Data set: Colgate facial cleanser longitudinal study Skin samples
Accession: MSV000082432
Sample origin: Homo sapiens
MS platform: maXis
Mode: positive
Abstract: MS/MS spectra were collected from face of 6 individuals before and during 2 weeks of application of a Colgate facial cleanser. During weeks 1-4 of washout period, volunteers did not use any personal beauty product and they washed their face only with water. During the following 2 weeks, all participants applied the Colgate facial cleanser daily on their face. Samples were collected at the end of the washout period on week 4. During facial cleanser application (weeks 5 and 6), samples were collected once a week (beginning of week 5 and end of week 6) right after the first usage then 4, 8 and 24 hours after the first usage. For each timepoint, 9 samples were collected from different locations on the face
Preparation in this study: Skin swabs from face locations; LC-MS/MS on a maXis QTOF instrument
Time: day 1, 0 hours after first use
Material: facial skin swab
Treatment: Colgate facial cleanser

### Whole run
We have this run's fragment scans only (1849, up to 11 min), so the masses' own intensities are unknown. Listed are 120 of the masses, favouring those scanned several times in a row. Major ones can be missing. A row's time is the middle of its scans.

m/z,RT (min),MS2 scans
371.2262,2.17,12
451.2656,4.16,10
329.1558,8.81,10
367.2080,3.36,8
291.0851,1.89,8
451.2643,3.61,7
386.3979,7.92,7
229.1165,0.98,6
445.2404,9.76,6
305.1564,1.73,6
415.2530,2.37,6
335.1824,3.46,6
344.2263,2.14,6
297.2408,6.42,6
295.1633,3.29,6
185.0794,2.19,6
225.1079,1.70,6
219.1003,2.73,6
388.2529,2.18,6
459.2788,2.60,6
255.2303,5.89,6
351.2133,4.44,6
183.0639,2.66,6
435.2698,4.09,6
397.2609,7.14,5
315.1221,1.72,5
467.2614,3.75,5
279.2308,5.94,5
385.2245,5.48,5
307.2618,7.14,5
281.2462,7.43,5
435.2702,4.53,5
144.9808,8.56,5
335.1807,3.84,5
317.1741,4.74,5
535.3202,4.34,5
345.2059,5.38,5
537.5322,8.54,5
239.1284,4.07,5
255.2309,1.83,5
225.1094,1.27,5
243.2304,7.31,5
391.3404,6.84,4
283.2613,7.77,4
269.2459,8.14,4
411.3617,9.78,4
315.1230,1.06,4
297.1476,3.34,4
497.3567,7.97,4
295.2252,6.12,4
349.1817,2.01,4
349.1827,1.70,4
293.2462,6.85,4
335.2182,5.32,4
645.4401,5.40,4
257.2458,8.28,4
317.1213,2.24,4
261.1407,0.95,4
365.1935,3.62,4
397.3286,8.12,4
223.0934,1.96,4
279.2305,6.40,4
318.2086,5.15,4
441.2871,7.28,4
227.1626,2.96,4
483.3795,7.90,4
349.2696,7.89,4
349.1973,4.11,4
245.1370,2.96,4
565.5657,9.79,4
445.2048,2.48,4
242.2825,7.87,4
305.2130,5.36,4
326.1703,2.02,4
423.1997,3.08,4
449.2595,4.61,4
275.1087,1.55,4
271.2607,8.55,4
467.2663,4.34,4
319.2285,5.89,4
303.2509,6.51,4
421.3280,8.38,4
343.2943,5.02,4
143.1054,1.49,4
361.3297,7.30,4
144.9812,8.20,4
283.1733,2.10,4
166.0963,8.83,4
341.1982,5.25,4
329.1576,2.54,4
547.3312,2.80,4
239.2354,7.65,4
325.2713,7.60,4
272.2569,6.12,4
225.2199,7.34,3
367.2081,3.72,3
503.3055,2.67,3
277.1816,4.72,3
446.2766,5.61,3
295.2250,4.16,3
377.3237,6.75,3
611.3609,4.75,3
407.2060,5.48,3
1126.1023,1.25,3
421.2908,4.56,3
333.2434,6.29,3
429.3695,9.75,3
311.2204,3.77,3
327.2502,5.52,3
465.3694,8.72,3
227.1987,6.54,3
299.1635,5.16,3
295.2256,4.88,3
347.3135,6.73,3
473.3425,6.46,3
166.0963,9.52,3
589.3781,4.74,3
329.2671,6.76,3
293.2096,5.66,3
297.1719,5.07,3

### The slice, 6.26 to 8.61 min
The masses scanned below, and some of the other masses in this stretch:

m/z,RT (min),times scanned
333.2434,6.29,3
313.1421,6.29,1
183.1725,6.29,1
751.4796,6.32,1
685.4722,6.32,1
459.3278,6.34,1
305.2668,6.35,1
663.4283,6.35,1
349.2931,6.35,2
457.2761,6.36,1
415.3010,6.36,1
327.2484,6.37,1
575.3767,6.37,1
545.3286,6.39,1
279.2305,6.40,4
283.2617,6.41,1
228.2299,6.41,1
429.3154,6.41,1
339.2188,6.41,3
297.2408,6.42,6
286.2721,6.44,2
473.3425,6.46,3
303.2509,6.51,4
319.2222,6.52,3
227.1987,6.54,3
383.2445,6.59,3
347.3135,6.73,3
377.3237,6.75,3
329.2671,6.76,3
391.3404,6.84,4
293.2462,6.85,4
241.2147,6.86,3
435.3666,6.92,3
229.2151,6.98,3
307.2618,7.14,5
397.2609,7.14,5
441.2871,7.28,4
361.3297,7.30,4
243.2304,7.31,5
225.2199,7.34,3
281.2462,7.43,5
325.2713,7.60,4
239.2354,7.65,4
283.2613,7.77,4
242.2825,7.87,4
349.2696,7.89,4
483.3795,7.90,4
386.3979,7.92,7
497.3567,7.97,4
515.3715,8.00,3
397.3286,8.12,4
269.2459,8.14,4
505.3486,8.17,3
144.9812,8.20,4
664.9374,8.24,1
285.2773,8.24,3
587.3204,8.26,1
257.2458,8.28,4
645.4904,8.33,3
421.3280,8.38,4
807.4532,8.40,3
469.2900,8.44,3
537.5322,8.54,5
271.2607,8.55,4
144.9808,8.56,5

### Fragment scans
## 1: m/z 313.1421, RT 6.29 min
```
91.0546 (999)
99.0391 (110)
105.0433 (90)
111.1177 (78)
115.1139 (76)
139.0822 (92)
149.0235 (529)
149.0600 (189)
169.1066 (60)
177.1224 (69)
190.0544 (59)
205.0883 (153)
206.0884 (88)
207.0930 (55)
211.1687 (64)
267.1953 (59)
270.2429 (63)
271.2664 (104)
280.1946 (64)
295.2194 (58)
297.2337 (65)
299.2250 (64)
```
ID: Tentatively Benzyl butyl phthalate, CCCCOC(=O)c1ccccc1C(=O)OCc1ccccc1 or a related isomer (C19H20O4, [M+H]+). Estimated probability 0.61. Class: Benzene and substituted derivatives.
Peaks: 149.0600 = C9H9O2+ | 149.0235 = C8H5O3+ | 111.1177 = C8H15+ | 91.0546 = C7H7+

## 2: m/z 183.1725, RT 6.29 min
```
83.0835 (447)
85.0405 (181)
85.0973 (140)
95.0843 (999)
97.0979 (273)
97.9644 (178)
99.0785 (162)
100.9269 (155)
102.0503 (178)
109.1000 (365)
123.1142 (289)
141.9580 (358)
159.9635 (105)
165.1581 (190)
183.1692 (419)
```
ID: Ion formula C12H23O+; adduct and structure open. This scan alone may not settle the call.

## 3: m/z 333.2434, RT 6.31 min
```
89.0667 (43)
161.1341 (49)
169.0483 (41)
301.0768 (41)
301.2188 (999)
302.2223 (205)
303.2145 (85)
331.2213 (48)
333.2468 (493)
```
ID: Ion C18H37O3S+, likely [M+H]+ of C18H36O3S; structure open. This scan alone may not settle the call. Estimated probability 0.71.
Peaks: 333.2468 = precursor | 301.2188 = C17H33O2S+

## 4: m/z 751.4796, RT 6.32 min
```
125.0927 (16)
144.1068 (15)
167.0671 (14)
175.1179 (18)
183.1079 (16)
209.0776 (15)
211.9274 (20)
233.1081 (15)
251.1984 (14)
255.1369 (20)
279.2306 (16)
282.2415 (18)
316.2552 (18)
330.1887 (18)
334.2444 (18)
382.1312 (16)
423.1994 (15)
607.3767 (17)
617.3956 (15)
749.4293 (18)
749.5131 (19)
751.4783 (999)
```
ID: Ion formula C36H72NaO14+; adduct and structure open. This ion alone may not settle the call.

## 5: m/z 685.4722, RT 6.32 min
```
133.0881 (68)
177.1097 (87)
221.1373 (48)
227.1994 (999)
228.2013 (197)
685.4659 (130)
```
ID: Likely CCCCCCCCCCCC(=O)OCCOCCOCCOCCOCCOCCOCCOCCOCCOCCOCCO or a close isomer (C34H68O13, [M+H]+). Estimated probability 0.71.
Peaks: 685.4659 = precursor | 227.1994 = C14H27O2+ | 221.1373 = C10H21O5+

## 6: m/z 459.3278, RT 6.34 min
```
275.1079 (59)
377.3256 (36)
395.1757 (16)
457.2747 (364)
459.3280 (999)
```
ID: Tentative composition C23H48NaO7+. This ion alone may not settle the call.

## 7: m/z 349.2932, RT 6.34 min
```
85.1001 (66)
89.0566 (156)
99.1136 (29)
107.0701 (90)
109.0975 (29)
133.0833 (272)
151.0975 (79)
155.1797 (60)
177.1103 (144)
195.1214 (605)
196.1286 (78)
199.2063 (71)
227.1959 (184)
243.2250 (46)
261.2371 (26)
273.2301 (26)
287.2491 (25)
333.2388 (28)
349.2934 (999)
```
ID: Ion C19H41O5+, likely [M+H]+ of C19H40O5; structure open. This scan alone may not settle the call. Estimated probability 0.87.
Candidates for C19H40O5 [M+H]+, with the chance of each: 2-[2-[2-(2-undecoxyethoxy)ethoxy]ethoxy]ethanol, CCCCCCCCCCCOCCOCCOCCOCCO (0.30) | 2-[2-[2-[2-(2-methyldecoxy)ethoxy]ethoxy]ethoxy]ethanol, CCCCCCCCC(C)COCCOCCOCCOCCO (0.05) | 2-[2-[2-[2-(3-methyldecoxy)ethoxy]ethoxy]ethoxy]ethanol, CCCCCCCC(C)CCOCCOCCOCCOCCO (0.05) | 2-[2-[2-(2-undecan-5-yloxyethoxy)ethoxy]ethoxy]ethanol, CCCCCCC(CCCC)OCCOCCOCCOCCO (0.05) | other (0.55)
Peaks: 349.2934 = precursor | 199.2063 = C13H27O+ | 195.1214 = C8H19O5+ | 155.1797 = C11H23+ | 151.0975 = C6H15O4+ | 107.0701 = C4H11O3+ | 85.1001 = C6H13+

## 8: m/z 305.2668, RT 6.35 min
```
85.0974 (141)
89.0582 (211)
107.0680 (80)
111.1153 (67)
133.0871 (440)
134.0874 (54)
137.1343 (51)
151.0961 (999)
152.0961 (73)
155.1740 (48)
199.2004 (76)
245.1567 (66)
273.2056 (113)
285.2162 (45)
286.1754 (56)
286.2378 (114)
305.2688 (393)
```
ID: Ion C17H37O4+, likely [M+H]+ of C17H36O4; structure open. This scan alone may not settle the call. Estimated probability 0.88.
Candidates for C17H36O4 [M+H]+, with the chance of each: 2-[2-(2-undecoxyethoxy)ethoxy]ethanol, CCCCCCCCCCCOCCOCCOCCO (0.24) | 2-[2-[2-(3-methyldecoxy)ethoxy]ethoxy]ethanol, CCCCCCCC(C)CCOCCOCCOCCO (0.04) | 2-[2-[2-(2-methyldecoxy)ethoxy]ethoxy]ethanol, CCCCCCCCC(C)COCCOCCOCCO (0.03) | 2-[2-(2-undecan-5-yloxyethoxy)ethoxy]ethanol, CCCCCCC(CCCC)OCCOCCOCCO (0.03) | other (0.66)
Peaks: 305.2688 = precursor | 151.0961 = C6H15O4+ | 111.1153 = C8H15+

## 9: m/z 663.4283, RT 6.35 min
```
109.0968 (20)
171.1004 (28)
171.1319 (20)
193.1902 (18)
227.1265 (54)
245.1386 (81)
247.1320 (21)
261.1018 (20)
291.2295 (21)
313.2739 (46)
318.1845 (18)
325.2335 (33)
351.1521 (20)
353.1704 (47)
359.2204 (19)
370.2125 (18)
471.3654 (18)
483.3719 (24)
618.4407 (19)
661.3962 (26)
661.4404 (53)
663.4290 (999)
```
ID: Likely CCCCCCCCCCCC(=O)OCCOCCOCCOCCOCCOCCOCCOCCOCCOCCO or a close isomer (C32H64O12, [M+Na]+). Estimated probability 0.72. Class: Fatty Acyls. This ion alone may not settle the call.
Peaks: 663.4290 = precursor | 325.2335 = C17H34NaO4+ | 313.2739 = C19H37O3+ | 245.1386 = C12H21O5+ | 171.1004 = C9H15O3+

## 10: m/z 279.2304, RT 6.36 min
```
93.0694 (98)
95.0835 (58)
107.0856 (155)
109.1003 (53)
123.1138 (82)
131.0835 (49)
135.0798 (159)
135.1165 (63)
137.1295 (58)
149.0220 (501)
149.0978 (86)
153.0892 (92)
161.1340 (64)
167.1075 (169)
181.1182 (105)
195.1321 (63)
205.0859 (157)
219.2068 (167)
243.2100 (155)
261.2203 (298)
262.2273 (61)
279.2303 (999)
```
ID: Ion formula C18H31O2+; adduct and structure open.

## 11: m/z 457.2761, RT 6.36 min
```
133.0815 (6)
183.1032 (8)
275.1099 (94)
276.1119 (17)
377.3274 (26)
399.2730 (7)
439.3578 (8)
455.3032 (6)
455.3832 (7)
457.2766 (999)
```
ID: Ion C22H42NaO8+, likely [M+Na]+ of C22H42O8; structure open. This scan alone may not settle the call. Estimated probability 0.83.
Candidates for C22H42O8 [M+Na]+, with the chance of each: CCCCCCCCCCCC(=O)OCC(O)C1OCC(OCCO)C1OCCO (0.39) | Bis[2-(2-butoxyethoxy)ethyl] hexandioate, CCCCOCCOCCOC(=O)CCCCC(=O)OCCOCCOCCCC (0.03) | other (0.58)

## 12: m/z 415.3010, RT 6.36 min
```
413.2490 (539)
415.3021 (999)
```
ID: Tentative composition C21H44NaO6+. This ion alone may not settle the call.

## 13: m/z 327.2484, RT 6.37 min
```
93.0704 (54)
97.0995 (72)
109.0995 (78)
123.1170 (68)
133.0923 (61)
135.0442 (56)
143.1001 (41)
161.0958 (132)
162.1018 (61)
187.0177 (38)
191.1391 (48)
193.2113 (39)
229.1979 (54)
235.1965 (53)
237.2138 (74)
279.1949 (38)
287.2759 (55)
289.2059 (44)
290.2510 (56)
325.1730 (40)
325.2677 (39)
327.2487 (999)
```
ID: Elutes with scan 8, and together they fit one molecule, C17H36O4, as [M+H]+ there and [M+Na]+ here. The ion is then C17H36NaO4+.

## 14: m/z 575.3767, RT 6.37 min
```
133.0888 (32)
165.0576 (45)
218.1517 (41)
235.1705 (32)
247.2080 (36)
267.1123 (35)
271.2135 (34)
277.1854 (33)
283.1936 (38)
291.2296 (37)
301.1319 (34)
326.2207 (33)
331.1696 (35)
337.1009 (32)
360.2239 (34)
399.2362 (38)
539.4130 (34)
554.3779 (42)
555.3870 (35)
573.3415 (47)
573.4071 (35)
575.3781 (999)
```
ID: Ion formula C28H56NaO10+; adduct and structure open. This ion alone may not settle the call.

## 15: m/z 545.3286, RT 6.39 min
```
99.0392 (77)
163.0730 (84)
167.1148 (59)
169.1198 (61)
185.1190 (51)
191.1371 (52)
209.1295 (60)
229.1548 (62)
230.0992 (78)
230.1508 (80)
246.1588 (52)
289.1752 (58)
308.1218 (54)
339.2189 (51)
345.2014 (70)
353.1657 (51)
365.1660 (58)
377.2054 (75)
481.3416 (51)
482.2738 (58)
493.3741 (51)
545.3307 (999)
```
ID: Tentative composition C26H50NaO10+. This scan alone may not settle the call.

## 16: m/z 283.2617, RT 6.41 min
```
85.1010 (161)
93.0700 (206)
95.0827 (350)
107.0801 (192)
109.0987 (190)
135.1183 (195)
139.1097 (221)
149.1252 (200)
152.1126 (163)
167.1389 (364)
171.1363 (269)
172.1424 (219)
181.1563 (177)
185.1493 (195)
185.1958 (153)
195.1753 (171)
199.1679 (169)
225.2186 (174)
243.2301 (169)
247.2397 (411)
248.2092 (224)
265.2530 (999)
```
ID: A weak lead: FA 18:1, C18H34O2, [M+H]+. Some main peaks are unassigned, so the spectrum may be mixed.

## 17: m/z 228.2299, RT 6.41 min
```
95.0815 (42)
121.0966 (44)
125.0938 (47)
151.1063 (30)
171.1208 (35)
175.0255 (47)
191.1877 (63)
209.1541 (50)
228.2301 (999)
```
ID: Ion formula C14H30NO+; adduct and structure open. This scan alone may not settle the call.

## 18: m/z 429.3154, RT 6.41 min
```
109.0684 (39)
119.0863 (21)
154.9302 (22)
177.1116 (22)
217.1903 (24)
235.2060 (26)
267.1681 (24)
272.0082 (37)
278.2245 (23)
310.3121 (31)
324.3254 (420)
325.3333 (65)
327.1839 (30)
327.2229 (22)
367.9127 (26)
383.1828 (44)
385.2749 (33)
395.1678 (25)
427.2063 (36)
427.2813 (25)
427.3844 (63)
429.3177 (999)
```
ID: Tentative composition C22H46NaO6+. This ion alone may not settle the call.

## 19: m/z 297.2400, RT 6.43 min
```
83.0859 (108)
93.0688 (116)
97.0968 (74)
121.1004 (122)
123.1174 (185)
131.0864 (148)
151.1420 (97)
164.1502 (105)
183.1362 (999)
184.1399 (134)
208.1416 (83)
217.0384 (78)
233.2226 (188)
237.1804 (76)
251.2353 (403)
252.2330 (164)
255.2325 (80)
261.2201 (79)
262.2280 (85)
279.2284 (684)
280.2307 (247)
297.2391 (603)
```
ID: Precursor loses H2O to 279.2284, CH2O2 to 251.2353, CH2O2 + H2O to 233.2226. Small ions: 83.0859 C6H11+.

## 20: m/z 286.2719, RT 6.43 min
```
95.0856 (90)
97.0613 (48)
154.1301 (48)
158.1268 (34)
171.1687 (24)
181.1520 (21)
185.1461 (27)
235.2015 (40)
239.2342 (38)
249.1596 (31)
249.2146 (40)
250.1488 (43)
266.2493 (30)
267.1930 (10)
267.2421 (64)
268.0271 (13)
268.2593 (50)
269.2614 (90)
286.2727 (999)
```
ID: Tentative composition C17H36NO2+. This scan alone may not settle the call.

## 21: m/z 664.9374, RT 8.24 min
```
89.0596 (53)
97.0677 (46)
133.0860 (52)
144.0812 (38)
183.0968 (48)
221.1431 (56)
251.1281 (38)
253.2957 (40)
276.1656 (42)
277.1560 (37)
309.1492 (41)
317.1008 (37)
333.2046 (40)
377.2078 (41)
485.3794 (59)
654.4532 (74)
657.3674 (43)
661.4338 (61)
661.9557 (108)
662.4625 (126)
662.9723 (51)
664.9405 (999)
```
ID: Small ions: 144.0812 C10H10N+, 89.0596 C4H9O2+.

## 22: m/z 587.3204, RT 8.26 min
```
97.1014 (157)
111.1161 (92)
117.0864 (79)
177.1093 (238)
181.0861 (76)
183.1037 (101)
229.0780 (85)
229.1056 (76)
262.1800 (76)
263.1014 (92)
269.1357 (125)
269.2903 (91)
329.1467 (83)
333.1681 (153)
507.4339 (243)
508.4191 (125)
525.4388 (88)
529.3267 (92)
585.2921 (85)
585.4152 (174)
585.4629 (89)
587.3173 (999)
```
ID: Small ions: 111.1161 C8H15+, 97.1014 C7H13+.

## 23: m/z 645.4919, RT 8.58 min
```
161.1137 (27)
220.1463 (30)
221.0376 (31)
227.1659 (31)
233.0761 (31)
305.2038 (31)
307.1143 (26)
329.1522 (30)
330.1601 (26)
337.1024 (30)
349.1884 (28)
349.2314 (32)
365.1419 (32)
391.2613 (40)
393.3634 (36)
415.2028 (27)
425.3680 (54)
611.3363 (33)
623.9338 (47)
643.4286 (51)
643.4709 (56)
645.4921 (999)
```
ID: Tentative composition C34H70NaO9+. This ion alone may not settle the call.

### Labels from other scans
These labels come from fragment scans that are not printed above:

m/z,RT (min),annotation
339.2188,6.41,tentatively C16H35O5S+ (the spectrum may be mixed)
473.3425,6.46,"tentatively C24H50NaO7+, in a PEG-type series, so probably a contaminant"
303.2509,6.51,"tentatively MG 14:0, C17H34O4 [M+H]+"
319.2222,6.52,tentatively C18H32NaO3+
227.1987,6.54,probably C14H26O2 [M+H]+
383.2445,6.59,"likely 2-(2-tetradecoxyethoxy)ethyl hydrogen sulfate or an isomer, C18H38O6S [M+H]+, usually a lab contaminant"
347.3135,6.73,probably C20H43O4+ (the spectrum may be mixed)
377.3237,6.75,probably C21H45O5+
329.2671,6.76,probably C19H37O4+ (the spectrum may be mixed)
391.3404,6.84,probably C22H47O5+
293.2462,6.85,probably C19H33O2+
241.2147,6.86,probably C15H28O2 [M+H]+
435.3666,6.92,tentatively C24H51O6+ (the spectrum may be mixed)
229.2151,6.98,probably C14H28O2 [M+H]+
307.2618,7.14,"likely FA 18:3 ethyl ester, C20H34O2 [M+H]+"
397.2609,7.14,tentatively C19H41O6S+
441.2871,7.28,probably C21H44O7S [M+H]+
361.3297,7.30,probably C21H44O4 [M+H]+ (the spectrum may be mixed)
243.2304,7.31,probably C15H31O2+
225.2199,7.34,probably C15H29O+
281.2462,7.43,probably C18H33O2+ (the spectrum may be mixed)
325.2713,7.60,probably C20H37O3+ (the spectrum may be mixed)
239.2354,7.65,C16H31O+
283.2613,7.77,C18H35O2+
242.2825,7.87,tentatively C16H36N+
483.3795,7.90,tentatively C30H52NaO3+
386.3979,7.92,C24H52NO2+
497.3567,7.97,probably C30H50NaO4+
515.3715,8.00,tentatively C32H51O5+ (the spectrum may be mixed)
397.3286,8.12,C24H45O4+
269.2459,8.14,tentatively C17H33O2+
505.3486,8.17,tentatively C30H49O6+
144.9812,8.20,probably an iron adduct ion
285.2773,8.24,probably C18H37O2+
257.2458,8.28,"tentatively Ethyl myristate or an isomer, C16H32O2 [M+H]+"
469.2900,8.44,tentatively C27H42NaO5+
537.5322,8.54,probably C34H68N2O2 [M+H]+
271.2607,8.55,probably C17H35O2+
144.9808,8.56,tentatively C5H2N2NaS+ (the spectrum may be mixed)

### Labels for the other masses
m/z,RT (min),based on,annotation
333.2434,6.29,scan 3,probably C18H36O3S [M+H]+
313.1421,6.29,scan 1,"tentatively Benzyl butyl phthalate or an isomer, C19H20O4 [M+H]+, usually a lab contaminant"
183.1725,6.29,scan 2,probably C12H23O+
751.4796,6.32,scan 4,probably C36H72NaO14+
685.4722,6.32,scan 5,"likely CCCCCCCCCCCC(=O)OCCOCCOCCOCCOCCOCCOCCOCCOCCOCCOCCO or an isomer, C34H68O13 [M+H]+, usually a lab contaminant"
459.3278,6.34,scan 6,tentatively C23H48NaO7+
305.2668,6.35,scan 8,probably C17H36O4 [M+H]+
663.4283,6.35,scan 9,"likely CCCCCCCCCCCC(=O)OCCOCCOCCOCCOCCOCCOCCOCCOCCOCCO or an isomer, C32H64O12 [M+Na]+, usually a lab contaminant"
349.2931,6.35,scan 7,probably C19H40O5 [M+H]+
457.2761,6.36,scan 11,probably C22H42O8 [M+Na]+
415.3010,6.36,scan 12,tentatively C21H44NaO6+
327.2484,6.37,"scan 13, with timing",probably [M+Na]+ of the molecule that gives 305.2668 (C17H36O4)
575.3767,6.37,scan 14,probably C28H56NaO10+
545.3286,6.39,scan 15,tentatively C26H50NaO10+
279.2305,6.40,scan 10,probably C18H31O2+
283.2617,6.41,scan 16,"tentatively FA 18:1, C18H34O2 [M+H]+ (the spectrum may be mixed)"
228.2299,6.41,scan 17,probably C14H30NO+
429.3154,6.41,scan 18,"tentatively C22H46NaO6+, in a PEG-type series, so probably a contaminant"
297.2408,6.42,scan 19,unassigned
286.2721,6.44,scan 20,tentatively C17H36NO2+
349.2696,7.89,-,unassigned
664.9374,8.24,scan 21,unassigned
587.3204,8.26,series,"likely an ethoxylated polymer, in a series with steps of C2H4O"
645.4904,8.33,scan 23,"tentatively C34H70NaO9+, in a PEG-type series, so probably a contaminant"
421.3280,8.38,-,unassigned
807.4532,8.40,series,"likely an ethoxylated polymer, in a series with steps of C2H4O"

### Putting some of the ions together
- At 6.35 min, 2 masses probably come from one molecule, C17H36O4: 305.2668 [M+H]+ and 327.2484 [M+Na]+.